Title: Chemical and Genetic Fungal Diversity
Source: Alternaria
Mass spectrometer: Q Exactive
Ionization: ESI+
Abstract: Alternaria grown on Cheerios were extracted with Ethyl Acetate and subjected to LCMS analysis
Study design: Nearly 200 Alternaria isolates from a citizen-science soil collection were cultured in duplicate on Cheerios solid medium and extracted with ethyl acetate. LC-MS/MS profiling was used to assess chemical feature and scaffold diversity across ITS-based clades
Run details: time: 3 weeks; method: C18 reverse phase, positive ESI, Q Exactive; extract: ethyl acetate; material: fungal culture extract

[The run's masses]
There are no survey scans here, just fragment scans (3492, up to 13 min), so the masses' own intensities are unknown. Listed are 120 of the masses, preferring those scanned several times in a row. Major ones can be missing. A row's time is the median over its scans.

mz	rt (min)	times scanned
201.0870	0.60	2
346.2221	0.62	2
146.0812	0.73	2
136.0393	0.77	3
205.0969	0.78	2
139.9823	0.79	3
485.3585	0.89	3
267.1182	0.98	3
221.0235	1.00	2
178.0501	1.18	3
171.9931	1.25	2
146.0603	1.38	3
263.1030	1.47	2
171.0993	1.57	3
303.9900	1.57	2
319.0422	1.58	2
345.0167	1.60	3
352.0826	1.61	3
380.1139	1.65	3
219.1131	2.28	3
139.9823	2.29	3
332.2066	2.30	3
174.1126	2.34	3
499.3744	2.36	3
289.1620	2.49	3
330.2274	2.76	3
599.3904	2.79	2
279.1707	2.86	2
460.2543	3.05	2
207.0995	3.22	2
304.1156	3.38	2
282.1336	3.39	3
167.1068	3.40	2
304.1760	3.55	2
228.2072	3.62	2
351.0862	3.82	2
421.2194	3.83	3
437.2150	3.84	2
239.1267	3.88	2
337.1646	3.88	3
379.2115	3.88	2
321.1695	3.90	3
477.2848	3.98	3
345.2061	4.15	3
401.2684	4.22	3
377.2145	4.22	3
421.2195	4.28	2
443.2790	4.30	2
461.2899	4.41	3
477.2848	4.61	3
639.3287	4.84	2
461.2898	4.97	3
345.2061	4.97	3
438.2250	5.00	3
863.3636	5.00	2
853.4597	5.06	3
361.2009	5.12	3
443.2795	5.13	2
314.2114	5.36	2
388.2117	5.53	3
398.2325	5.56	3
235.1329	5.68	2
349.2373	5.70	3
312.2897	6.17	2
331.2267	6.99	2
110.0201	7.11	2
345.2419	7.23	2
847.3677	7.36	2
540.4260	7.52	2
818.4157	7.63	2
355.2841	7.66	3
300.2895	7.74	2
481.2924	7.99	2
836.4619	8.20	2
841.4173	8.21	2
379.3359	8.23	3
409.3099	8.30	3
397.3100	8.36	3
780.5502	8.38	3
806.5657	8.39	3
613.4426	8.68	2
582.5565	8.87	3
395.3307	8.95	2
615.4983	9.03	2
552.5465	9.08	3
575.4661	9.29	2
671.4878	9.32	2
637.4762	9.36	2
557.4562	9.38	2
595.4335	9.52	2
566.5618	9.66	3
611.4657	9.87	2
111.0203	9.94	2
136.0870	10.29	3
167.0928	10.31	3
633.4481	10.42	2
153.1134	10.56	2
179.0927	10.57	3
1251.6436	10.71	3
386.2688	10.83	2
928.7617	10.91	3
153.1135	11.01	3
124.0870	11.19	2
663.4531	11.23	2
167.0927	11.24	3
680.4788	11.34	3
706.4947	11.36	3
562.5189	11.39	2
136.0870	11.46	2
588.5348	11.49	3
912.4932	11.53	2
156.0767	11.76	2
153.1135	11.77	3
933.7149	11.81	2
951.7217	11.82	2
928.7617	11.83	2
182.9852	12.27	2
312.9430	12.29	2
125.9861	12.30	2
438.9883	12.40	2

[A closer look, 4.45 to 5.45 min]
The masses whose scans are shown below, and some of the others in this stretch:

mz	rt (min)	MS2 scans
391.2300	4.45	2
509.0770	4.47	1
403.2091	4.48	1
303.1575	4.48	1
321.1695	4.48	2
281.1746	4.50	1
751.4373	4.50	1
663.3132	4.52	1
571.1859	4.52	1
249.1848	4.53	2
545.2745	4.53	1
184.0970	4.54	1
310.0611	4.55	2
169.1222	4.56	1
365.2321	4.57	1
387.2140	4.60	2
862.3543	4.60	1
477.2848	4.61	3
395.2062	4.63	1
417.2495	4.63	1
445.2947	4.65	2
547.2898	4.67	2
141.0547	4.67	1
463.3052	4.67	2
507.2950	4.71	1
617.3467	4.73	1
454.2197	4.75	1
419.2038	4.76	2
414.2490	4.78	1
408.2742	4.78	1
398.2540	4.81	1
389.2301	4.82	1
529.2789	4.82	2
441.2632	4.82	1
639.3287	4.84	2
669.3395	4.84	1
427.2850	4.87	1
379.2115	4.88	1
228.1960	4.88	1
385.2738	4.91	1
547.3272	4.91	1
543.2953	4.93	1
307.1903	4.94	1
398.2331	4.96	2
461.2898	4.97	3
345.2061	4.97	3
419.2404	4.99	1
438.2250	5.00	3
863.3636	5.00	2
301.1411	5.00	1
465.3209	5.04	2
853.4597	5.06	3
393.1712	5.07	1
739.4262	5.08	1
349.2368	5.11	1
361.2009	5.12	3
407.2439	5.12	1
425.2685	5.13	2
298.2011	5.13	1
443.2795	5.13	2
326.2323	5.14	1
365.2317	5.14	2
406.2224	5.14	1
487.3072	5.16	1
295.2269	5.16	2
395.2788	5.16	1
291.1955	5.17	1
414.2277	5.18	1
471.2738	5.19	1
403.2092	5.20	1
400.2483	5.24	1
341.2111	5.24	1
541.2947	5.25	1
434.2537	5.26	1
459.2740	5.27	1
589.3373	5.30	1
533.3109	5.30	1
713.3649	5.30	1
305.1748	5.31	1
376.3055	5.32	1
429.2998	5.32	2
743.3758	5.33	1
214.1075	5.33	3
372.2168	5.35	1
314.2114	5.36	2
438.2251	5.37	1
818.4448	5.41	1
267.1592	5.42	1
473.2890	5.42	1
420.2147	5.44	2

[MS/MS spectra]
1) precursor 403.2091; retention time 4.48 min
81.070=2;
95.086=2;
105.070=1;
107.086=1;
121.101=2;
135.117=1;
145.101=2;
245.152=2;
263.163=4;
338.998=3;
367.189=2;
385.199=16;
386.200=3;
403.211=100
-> Assigned product ions: 385.199 C21H30NaO5+, 263.163 C14H24NaO3+, 245.152 C14H22NaO2+, 95.086 C7H11+. C21H32NaO6+; most likely C21H32O6 as [M+Na]+. No structure assigned.

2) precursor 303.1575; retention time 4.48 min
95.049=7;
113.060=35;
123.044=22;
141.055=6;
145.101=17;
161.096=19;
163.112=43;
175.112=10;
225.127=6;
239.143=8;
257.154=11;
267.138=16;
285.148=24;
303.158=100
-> Assigned ions: 285.148 C18H21O3+, 163.112 C11H15O+, 123.044 C7H7O2+, 113.060 C6H9O2+. The ion is C18H23O4+.

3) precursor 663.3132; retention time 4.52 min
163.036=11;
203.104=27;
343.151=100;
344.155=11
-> Peaks explained: 343.151 C18H24NaO5+, 203.104 C11H16NaO2+, 163.036 C7H8NaO3+. The ion is C36H48NaO10+.

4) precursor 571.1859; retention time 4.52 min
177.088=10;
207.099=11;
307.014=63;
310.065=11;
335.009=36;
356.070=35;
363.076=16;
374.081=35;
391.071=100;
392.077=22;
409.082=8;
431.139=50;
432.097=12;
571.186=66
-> Fragment formulas: 356.070 C15H8F2N7O2+, 177.088 C7H9N6+. C25H25F2N8O6+ fits the precursor's mass; [M+H]+ of C25H24F2N8O6. Structure not assigned.

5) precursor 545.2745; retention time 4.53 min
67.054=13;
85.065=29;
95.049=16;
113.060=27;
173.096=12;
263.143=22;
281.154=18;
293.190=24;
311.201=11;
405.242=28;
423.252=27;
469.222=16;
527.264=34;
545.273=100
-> Fragments: 527.264 C30H39O8+, 405.242 C27H33O3+, 85.065 C5H9O+. The ion is best explained as C30H41O9+.

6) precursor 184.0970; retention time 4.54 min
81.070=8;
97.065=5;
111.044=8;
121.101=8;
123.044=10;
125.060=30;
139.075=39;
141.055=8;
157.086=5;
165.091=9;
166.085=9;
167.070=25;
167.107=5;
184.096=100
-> Assigned ions: 167.070 C9H11O3+, 139.075 C8H11O2+, 125.060 C7H9O2+, 123.044 C7H7O2+. The ion is C9H14NO3+.

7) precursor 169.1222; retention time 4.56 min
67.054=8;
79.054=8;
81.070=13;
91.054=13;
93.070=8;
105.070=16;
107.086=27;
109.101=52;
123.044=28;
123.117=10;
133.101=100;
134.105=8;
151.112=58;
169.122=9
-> Fragments: 151.112 C10H15O+, 133.101 C10H13+, 109.101 C8H13+. The ion is C10H17O2+.

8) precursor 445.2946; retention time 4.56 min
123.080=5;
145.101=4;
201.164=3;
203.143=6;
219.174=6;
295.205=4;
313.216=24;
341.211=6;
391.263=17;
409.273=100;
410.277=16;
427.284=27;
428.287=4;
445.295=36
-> Peaks explained: 427.284 C27H39O4+, 409.273 C27H37O3+, 391.263 C27H35O2+, 313.216 C21H29O2+, 219.174 C15H23O+, 203.143 C14H19O+. The ion is C27H41O5+.

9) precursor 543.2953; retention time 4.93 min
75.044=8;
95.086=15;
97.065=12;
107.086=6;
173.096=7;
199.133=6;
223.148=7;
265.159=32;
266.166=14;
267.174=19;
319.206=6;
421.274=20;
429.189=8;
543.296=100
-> Fragment formulas: 421.274 C28H37O3+, 265.159 C19H21O+. Precursor ion composition C31H43O8+; no structure assigned.

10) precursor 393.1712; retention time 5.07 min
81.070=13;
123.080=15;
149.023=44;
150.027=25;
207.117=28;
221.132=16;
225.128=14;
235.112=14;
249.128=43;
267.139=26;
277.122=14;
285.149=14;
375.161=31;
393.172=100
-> Losses from the precursor: H2O to 375.161. Small ions: 123.080 C8H11O+, 81.070 C6H9+. Candidate ion formulas, none certain: C21H26FO6+ 0.31; C19H30NaO5S+ 0.21.

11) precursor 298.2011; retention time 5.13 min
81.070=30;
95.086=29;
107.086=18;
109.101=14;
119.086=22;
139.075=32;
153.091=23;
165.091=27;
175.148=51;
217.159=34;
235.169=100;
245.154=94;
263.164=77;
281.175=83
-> Assigned ions: 281.175 C16H25O4+, 245.154 C16H21O2+, 235.169 C15H23O2+. C16H28NO4+; most likely C16H24O4 as [M+NH4]+. No structure assigned.

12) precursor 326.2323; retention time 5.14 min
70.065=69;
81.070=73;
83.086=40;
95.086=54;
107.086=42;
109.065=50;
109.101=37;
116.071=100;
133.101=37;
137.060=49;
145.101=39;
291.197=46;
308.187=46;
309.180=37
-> Assigned product ions: 137.060 C8H9O2+, 109.065 C7H9O+, 95.086 C7H11+, 81.070 C6H9+. The ion is C18H32NO4+.

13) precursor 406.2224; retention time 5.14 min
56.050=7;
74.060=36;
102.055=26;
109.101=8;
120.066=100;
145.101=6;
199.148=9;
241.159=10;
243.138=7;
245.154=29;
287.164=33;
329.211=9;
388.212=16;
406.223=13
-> Fragment formulas: 287.164 C18H23O3+, 120.066 C4H10NO3+, 74.060 C3H8NO+. C22H32NO6+; most likely C22H31NO6 as [M+H]+. No structure assigned. Class: Carboxylic acids and derivatives.

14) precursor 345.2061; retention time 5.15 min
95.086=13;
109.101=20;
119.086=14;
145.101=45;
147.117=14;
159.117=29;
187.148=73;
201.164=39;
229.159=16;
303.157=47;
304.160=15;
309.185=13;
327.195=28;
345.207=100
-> Fragment formulas: 201.164 C15H21+, 187.148 C14H19+, 145.101 C11H13+. The ion is C21H29O4+.

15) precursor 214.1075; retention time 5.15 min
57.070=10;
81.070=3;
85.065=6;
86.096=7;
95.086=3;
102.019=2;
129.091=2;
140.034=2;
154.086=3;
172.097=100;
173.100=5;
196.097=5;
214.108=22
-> Assigned product ions: 172.097 C8H14NO3+, 57.070 C4H9+. The ion is C10H16NO4+.

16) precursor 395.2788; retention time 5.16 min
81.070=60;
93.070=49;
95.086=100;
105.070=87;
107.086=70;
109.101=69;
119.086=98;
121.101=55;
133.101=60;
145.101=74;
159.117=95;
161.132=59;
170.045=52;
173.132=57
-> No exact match. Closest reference: 5-[5-(acetyloxymethyl)-1,2,4a-trimethyl-7-oxo-3,4,8,8a-tetrahydro-2H-naphthalen-1-yl]-3-methylpentanoic acid, CC(=O)OCC1=CC(=O)CC2C1(C)CCC(C)C2(C)CCC(C)CC(=O)O ([M+H]+ 379.2479), shifted by +16.0313 (+CH4). 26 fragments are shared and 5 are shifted. Ion C23H39O5+, neutral C23H38O5. The formula is firmer than the structure.

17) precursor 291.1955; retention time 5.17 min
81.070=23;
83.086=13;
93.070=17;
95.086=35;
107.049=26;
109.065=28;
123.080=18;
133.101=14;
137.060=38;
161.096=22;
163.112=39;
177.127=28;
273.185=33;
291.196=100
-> Assigned product ions: 273.185 C18H25O2+, 163.112 C11H15O+, 137.060 C8H9O2+, 95.086 C7H11+. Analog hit: FA 18:4 | [M+H]+ | delta +13.9793 | +O -H2. 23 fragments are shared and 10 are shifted. Formula C18H26O3, [M+H]+. The scaffold is a hypothesis.

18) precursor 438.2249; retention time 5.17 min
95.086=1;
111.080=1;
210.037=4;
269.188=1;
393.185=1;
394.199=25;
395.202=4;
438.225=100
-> Assigned product ions: 394.199 C22H29NNaO4+, 210.037 C7H9NNaO5+. C24H33NNaO5+; most likely C24H33NO5 as [M+Na]+. No structure assigned.

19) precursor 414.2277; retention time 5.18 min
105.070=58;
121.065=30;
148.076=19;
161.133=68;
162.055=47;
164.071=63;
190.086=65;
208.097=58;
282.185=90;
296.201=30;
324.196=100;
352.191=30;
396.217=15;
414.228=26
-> Assigned product ions: 324.196 C21H26NO2+, 282.185 C19H24NO+, 190.086 C11H12NO2+, 164.071 C9H10NO2+, 161.133 C12H17+, 105.070 C8H9+. The ion is C24H32NO5+.

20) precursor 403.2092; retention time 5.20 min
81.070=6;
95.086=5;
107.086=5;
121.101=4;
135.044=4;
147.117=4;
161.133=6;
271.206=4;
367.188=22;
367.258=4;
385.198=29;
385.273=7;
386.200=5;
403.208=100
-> Assigned ions: 385.198 C21H30NaO5+, 271.206 C19H27O+, 161.133 C12H17+, 107.086 C8H11+, 95.086 C7H11+, 81.070 C6H9+. C21H32NaO6+; most likely C21H32O6 as [M+Na]+. No structure assigned.

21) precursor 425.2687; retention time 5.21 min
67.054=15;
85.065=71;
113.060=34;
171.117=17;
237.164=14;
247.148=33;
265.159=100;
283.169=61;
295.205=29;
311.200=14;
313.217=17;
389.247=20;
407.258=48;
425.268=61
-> Ion formula probably C27H37O4+.

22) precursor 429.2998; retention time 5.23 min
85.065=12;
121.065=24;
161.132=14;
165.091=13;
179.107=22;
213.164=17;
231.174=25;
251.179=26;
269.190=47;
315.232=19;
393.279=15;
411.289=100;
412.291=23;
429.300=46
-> Fragments: 411.289 C27H39O3+, 269.190 C19H25O+, 251.179 C19H23+, 231.174 C16H23O+, 179.107 C11H15O2+, 121.065 C8H9O+. The ion is C27H41O4+.

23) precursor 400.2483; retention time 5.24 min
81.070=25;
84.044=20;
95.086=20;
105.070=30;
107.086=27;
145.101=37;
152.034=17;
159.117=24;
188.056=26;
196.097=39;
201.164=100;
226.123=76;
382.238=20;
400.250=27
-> Fragments: 201.164 C15H21+, 196.097 C10H14NO3+, 145.101 C11H13+. Tentative: Altersetin (C24H33NO4, [M+H]+), CC=CC=CC1C=CC2CC(C)CCC2C1(C)C(O)=C1C(=O)C(C(C)O)N=C1O, or a close isomer. Could also be CC=CC=CC1C=CC2CC(C)CCC2C1(C)C(=O)c1c(O)[nH]c(C(C)O)c1O.

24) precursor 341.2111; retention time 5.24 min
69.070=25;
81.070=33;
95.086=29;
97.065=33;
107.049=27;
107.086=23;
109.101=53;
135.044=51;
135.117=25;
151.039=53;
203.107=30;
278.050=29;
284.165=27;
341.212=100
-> Peaks explained: 151.039 C8H7O3+, 109.101 C8H13+. The ion is C22H29O3+.

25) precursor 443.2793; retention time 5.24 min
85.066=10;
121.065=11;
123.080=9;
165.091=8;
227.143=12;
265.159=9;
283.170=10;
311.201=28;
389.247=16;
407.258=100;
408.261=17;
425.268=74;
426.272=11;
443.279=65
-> Peaks explained: 425.268 C27H37O4+, 407.258 C27H35O3+, 311.201 C21H27O2+. The ion is C27H39O5+.

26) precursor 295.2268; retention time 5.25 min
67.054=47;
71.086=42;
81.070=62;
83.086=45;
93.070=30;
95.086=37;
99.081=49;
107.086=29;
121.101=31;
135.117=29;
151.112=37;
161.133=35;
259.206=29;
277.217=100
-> Assigned ions: 277.217 C18H29O2+, 99.081 C6H11O+, 81.070 C6H9+. C18H31O3+; most likely C18H30O3 as [M+H]+. No structure assigned.

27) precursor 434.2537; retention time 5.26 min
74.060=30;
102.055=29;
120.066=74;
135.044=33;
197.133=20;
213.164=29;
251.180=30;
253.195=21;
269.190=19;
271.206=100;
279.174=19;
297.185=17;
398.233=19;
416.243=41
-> Peaks explained: 416.243 C24H34NO5+, 271.206 C19H27O+, 251.180 C19H23+, 135.044 C8H7O2+, 120.066 C4H10NO3+, 74.060 C3H8NO+. C24H36NO6+; most likely C24H35NO6 as [M+H]+. No structure assigned.

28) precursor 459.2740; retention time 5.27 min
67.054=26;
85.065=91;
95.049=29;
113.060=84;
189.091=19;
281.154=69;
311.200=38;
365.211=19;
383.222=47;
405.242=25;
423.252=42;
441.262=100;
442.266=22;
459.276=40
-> Assigned product ions: 441.262 C27H37O5+, 423.252 C27H35O4+, 383.222 C24H31O4+, 281.154 C19H21O2+, 113.060 C6H9O2+, 85.065 C5H9O+. The ion is C27H39O6+.

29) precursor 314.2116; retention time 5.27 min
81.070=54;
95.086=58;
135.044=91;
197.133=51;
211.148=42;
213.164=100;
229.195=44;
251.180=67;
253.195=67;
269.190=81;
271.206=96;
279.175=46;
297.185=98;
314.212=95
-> Fragment formulas: 297.185 C20H25O2+, 213.164 C16H21+. The ion is C20H28NO2+.

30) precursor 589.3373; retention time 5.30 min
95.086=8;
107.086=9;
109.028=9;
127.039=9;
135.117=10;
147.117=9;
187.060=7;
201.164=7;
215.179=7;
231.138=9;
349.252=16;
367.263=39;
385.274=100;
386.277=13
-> Assigned ions: 385.274 C25H37O3+, 367.263 C25H35O2+, 349.252 C25H33O+, 135.117 C10H15+, 127.039 C6H7O3+, 109.028 C6H5O2+. C33H49O9+; most likely C33H48O9 as [M+H]+. No structure assigned.

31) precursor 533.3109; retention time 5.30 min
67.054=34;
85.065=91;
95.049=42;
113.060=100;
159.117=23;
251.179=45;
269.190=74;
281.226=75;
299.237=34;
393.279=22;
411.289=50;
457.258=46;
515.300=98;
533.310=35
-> Fragments: 515.300 C30H43O7+, 281.226 C21H29+, 113.060 C6H9O2+, 85.065 C5H9O+. The ion is C30H45O8+.

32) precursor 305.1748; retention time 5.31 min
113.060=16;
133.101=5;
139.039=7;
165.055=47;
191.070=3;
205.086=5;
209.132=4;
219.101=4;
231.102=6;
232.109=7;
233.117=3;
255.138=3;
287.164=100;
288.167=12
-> Fragments: 287.164 C18H23O3+, 231.102 C14H15O3+, 165.055 C9H9O3+, 139.039 C7H7O3+, 133.101 C10H13+, 113.060 C6H9O2+. The ion is C18H25O4+.

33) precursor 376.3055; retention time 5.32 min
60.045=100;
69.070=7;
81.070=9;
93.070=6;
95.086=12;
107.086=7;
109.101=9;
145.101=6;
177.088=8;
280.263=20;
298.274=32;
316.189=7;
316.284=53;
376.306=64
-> The ion is C20H42NO5+.

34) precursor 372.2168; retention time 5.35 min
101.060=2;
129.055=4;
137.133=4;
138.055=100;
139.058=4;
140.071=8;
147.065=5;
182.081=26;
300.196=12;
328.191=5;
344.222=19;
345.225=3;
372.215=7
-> Assigned ions: 182.081 C9H12NO3+, 138.055 C7H8NO2+. The ion is C22H30NO4+.

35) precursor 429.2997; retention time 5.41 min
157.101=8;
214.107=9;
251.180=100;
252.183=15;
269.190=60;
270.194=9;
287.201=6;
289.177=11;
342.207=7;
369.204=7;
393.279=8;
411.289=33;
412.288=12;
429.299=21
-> Assigned ions: 411.289 C27H39O3+, 269.190 C19H25O+, 251.180 C19H23+. The ion is C27H41O4+.

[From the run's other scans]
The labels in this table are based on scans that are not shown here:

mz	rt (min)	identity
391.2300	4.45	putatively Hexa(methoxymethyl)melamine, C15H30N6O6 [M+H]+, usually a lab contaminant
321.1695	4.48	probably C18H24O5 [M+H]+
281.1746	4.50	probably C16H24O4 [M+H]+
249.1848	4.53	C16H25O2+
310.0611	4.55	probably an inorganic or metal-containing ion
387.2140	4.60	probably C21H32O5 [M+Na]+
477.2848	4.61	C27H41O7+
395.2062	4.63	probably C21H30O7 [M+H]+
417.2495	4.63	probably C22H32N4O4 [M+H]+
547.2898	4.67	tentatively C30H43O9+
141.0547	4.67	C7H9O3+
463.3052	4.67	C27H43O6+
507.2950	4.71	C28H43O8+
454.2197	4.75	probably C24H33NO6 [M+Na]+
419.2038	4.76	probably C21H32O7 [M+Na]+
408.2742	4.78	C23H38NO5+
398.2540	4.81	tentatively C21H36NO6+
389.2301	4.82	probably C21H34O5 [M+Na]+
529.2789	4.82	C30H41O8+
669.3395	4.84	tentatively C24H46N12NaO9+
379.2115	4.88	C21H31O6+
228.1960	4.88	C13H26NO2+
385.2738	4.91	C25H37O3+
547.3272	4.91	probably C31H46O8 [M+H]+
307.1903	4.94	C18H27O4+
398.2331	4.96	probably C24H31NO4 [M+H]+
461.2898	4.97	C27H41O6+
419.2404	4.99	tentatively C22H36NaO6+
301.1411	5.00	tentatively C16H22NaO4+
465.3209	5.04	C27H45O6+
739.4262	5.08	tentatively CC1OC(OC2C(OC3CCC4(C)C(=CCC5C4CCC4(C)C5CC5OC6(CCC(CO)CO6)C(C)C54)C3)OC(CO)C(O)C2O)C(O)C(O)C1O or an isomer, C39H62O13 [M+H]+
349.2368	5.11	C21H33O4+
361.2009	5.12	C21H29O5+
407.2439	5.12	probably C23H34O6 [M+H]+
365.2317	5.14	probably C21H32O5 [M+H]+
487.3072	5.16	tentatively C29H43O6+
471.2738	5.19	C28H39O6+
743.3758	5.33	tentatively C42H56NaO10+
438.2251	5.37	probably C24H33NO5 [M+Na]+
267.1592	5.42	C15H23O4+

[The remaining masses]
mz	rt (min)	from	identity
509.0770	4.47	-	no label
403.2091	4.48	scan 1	probably C21H32O6 [M+Na]+
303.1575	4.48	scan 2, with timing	C18H23O4+, though it may just be [M+Na]+ of the molecule that gives 281.1746 (C16H24O4)
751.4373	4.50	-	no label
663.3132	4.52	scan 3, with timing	probably [2M+Na]+ of the molecule that gives 321.1695 (C18H24O5)
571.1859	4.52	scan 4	probably C25H24F2N8O6 [M+H]+
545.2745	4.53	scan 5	C30H41O9+
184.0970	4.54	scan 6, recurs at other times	C9H14NO3+ (perhaps background, or a peak's tail)
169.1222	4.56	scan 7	C10H17O2+
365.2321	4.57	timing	probably [M+H]+ of the molecule that gives 387.2140 (C21H32O5)
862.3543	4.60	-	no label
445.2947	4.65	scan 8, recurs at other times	C27H41O5+ (perhaps background, or a peak's tail)
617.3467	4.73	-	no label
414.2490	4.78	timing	probably [M+NH4]+ of the molecule that gives 419.2038 (C21H32O7)
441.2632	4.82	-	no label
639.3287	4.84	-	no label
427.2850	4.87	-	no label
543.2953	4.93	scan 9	C31H43O8+
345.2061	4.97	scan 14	C21H29O4+
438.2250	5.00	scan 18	probably C24H33NO5 [M+Na]+
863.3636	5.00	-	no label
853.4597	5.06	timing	probably [2M+Na]+ of the molecule that gives 438.2250 (C24H33NO5)
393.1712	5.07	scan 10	no label
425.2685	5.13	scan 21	tentatively C27H37O4+
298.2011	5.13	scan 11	probably C16H24O4 [M+NH4]+
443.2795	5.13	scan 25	C27H39O5+
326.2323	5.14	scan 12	C18H32NO4+
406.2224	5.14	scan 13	probably C22H31NO6 [M+H]+
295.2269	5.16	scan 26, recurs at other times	probably C18H30O3 [M+H]+ (perhaps background, or a peak's tail)
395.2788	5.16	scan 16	probably C23H38O5 [M+H]+
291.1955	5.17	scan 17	probably C18H26O3 [M+H]+
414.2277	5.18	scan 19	C24H32NO5+
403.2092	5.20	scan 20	probably C21H32O6 [M+Na]+
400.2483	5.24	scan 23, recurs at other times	tentatively Altersetin or an isomer, C24H33NO4 [M+H]+ (perhaps background, or a peak's tail)
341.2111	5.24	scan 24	C22H29O3+
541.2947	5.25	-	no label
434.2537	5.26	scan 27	probably C24H35NO6 [M+H]+
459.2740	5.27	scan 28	C27H39O6+
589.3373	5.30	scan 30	probably C33H48O9 [M+H]+
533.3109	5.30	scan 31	C30H45O8+
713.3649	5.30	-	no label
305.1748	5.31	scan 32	C18H25O4+
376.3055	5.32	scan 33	C20H42NO5+
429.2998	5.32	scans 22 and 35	C27H41O4+
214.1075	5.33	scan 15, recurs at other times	C10H16NO4+ (perhaps background, or a peak's tail)
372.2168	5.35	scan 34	C22H30NO4+
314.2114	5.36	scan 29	C20H28NO2+
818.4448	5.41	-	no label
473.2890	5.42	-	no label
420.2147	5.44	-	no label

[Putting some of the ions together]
- At 4.48 min, 2 masses probably come from one molecule, C18H24O5: 321.1695 [M+H]+ and 663.3132 [2M+Na]+.
- At 4.60 min, 2 masses probably come from one molecule, C21H32O5: 387.2140 [M+Na]+ and 365.2321 [M+H]+.
- At 4.76 min, 2 masses probably come from one molecule, C21H32O7: 419.2038 [M+Na]+ and 414.2490 [M+NH4]+.
- At 5.00 min, 2 masses probably come from one molecule, C24H33NO5: 438.2250 [M+Na]+ and 853.4597 [2M+Na]+.